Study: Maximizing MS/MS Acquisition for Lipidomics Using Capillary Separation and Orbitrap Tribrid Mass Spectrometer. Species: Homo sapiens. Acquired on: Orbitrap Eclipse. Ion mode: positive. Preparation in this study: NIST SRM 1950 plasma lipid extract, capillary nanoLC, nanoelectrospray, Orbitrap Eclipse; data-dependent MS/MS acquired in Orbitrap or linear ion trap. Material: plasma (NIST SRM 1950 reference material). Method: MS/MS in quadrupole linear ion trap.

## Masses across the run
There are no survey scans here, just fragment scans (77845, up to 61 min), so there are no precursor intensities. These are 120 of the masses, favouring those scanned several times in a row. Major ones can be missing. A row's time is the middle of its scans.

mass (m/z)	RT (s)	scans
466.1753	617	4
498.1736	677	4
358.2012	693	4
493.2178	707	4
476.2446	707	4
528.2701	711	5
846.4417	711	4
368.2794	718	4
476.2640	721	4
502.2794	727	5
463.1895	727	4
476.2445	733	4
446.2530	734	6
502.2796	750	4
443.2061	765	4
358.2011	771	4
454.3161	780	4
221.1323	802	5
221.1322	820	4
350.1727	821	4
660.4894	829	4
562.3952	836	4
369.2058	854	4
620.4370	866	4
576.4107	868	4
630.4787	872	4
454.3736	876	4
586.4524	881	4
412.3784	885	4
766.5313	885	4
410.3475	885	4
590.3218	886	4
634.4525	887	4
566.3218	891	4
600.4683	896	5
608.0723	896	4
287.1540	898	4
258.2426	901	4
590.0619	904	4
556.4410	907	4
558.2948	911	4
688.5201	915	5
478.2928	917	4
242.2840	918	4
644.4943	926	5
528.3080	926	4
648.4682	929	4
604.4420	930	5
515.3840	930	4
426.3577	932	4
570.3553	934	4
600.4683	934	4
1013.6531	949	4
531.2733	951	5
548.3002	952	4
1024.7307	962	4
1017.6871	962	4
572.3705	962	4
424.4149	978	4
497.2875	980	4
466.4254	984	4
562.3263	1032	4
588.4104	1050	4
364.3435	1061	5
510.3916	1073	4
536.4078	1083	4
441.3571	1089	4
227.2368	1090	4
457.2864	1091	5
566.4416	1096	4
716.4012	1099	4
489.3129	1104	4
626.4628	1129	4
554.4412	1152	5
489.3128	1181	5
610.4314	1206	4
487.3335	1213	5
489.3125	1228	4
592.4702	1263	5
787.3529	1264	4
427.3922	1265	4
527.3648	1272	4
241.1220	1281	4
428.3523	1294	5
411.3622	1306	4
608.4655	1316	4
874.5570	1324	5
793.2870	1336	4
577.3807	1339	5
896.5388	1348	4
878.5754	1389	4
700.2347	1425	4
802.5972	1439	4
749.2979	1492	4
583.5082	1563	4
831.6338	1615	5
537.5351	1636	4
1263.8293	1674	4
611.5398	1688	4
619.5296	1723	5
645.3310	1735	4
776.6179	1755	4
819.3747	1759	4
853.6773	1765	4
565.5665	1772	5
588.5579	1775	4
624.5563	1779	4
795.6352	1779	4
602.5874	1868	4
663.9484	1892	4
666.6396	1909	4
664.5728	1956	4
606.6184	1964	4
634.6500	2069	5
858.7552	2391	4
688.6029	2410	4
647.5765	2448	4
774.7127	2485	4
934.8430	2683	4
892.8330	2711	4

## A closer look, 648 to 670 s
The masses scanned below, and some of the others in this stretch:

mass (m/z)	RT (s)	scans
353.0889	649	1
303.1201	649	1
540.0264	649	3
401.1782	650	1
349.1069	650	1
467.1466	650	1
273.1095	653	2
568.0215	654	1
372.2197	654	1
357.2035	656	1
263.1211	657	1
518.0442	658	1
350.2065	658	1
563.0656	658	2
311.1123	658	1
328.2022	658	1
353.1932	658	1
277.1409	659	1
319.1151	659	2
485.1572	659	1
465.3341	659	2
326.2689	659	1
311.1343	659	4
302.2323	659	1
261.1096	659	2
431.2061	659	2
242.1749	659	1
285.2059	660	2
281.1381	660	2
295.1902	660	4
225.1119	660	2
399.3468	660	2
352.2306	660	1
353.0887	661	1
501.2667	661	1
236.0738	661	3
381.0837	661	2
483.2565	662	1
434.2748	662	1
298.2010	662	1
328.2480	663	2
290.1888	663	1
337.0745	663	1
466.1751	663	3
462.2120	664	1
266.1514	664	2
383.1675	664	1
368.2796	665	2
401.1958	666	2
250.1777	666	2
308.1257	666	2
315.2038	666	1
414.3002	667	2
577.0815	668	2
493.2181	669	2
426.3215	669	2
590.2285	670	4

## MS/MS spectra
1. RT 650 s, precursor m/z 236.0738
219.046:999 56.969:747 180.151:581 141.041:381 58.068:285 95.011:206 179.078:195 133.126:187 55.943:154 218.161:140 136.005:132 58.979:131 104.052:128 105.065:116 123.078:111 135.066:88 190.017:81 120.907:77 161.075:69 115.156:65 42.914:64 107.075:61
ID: Precursor loses NH3 to 219.046.

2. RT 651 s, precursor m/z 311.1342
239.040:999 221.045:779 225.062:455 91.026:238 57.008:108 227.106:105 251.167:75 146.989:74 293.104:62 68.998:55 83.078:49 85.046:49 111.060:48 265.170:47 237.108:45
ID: Reads as siloxane background ion. This scan alone may not settle the call. Confidence 0.93.

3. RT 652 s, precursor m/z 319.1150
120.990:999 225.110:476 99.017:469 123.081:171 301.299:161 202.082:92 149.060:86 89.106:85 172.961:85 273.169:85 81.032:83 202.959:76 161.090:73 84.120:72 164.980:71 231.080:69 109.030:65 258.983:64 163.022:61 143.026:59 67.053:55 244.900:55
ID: Best ion formula, uncertain: C15H20NaO6+. Confidence 0.85.
Annotated peaks: 149.060 C9H9O2+ (C6H11NaO4 lost) | 123.081 C8H11O+ (C7H9NaO5 lost) | 120.990 C4H2NaO3+ (C11H18O3 lost)

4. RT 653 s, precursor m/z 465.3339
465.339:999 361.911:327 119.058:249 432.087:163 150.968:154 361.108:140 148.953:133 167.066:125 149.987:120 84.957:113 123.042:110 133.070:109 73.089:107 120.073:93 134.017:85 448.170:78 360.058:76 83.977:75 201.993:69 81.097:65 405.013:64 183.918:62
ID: Unassigned.

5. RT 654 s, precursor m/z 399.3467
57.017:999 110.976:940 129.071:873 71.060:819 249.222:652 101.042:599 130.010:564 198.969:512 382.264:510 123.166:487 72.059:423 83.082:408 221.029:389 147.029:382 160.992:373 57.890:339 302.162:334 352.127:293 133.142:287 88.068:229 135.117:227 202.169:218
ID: No confident match or formula.

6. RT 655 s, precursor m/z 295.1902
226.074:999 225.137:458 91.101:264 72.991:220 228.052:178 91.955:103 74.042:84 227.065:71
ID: Best ion formula, uncertain: C17H27O4+. Much of the strong signal is not assigned to this ion.

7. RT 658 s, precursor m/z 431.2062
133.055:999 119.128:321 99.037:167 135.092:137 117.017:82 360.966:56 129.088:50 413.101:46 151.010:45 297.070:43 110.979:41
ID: The ion is C24H31O7+. This scan alone may not settle the call. Much of the strong signal is not assigned to this ion.

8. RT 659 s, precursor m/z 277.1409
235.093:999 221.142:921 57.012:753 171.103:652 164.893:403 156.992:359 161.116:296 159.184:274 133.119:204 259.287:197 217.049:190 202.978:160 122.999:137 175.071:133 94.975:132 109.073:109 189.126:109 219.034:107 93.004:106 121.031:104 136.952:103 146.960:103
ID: Best ion formula, uncertain: C14H22NaO4+. Much of the strong signal is not assigned to this ion.

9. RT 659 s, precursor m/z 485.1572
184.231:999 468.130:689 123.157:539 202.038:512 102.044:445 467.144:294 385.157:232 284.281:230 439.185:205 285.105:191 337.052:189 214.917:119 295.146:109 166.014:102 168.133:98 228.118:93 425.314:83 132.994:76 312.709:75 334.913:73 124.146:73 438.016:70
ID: Precursor loses NH3 to 468.130, H2O to 467.144.

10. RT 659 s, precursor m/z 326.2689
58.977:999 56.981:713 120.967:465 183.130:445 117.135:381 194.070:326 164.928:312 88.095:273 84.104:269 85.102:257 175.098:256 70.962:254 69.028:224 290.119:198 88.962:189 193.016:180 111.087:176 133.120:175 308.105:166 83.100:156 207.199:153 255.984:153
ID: Best ion formula, uncertain: C19H36NO3+. Much of the strong signal is not assigned to this ion.

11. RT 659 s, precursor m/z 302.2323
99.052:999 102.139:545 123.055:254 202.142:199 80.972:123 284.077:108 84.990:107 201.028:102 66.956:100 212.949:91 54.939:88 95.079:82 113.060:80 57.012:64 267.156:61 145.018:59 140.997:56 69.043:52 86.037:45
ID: Best ion formula, uncertain: C16H32NO4+. This scan alone may not settle the call.

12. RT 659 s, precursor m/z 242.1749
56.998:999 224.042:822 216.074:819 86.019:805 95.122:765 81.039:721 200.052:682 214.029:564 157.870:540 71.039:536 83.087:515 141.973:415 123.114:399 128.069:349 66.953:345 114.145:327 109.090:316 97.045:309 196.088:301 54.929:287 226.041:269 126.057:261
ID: Best ion formula, uncertain: C13H24NO3+. This scan alone may not settle the call.

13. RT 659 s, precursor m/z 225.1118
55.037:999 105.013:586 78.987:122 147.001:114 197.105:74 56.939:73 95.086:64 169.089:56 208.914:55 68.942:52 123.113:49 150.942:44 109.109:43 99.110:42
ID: The ion is C12H17O4+. This scan alone may not settle the call.

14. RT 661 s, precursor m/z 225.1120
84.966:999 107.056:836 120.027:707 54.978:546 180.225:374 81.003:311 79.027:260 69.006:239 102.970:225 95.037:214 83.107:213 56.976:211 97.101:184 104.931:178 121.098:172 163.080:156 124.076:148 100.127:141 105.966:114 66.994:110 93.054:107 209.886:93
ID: The ion is C12H17O4+. This scan alone may not settle the call. Much of the strong signal is not assigned to this ion.

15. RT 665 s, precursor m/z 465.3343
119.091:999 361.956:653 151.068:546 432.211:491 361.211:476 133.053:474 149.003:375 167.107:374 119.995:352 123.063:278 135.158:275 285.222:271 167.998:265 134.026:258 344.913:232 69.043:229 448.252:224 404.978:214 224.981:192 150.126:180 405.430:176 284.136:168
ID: Best ion formula, uncertain: C26H50KO4+. Another ion of the same compound would help confirm this. Much of the strong signal is not assigned to this ion.

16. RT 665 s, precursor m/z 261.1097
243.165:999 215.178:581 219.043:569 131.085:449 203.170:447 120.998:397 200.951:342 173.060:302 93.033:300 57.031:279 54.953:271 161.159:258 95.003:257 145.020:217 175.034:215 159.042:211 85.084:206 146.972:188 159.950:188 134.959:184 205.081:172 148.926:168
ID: No confident match or formula.

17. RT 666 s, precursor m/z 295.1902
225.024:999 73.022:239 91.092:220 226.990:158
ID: Reads as siloxane background ion. This scan alone may not settle the call. Confidence 0.93.

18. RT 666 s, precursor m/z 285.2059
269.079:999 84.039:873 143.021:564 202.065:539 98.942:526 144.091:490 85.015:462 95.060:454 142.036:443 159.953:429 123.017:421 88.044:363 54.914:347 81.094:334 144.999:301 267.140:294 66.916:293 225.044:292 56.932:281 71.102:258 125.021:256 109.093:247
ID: No annotation.

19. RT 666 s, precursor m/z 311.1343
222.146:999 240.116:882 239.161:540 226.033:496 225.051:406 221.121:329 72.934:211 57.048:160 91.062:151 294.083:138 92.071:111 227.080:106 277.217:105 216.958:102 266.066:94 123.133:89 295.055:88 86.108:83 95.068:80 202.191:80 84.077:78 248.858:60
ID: Reads as siloxane background ion. This scan alone may not settle the call. Confidence 0.93.

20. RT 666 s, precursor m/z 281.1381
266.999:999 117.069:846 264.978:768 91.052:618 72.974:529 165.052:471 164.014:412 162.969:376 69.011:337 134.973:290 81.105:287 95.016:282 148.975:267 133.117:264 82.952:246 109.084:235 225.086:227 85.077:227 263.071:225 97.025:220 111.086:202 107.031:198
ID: Best ion formula, uncertain: C15H21O5+. This spectrum alone may not be enough to confirm it.

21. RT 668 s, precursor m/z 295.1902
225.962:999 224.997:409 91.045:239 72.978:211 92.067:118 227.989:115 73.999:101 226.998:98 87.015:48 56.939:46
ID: Reads as siloxane background ion. This scan alone may not settle the call. Confidence 0.93.

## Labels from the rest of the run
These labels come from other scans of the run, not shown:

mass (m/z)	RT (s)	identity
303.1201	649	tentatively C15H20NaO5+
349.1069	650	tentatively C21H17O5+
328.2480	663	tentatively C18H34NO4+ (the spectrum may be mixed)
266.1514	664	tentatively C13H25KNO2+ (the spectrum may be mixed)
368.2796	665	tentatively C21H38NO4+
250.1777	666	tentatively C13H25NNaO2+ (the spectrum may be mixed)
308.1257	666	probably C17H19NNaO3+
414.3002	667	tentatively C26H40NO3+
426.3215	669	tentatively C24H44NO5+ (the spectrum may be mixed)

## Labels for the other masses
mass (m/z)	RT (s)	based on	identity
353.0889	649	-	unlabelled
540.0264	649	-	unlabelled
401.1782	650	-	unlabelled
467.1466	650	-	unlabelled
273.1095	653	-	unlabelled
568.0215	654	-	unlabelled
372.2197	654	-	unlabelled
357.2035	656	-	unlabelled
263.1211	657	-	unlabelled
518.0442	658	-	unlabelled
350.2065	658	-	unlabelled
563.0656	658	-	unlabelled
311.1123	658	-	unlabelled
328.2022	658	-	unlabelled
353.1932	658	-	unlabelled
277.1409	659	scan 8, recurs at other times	tentatively C14H22NaO4+ (the spectrum may be mixed) (perhaps background, or a peak's tail)
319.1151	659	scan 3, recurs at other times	tentatively C15H20NaO6+ (perhaps background, or a peak's tail)
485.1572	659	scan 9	unlabelled
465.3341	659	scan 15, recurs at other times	tentatively C26H50KO4+ (the spectrum may be mixed) (perhaps background, or a peak's tail)
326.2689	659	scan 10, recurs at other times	tentatively C19H36NO3+ (the spectrum may be mixed) (perhaps background, or a peak's tail)
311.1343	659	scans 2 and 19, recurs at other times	probably a siloxane background ion (perhaps background, or a peak's tail)
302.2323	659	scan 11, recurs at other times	tentatively C16H32NO4+ (perhaps background, or a peak's tail)
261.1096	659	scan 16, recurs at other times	unlabelled (perhaps background, or a peak's tail)
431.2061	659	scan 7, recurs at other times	probably C24H31O7+ (the spectrum may be mixed) (perhaps background, or a peak's tail)
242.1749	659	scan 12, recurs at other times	tentatively C13H24NO3+ (perhaps background, or a peak's tail)
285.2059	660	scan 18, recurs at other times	unlabelled (perhaps background, or a peak's tail)
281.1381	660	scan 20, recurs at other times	tentatively C15H21O5+ (perhaps background, or a peak's tail)
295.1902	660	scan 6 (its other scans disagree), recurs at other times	tentatively C17H27O4+ (the spectrum may be mixed) (perhaps background, or a peak's tail)
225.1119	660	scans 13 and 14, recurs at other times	probably C12H17O4+ (perhaps background, or a peak's tail)
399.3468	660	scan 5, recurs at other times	unlabelled (perhaps background, or a peak's tail)
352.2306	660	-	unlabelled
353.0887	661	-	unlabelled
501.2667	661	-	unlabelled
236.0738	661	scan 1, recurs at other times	unlabelled (perhaps background, or a peak's tail)
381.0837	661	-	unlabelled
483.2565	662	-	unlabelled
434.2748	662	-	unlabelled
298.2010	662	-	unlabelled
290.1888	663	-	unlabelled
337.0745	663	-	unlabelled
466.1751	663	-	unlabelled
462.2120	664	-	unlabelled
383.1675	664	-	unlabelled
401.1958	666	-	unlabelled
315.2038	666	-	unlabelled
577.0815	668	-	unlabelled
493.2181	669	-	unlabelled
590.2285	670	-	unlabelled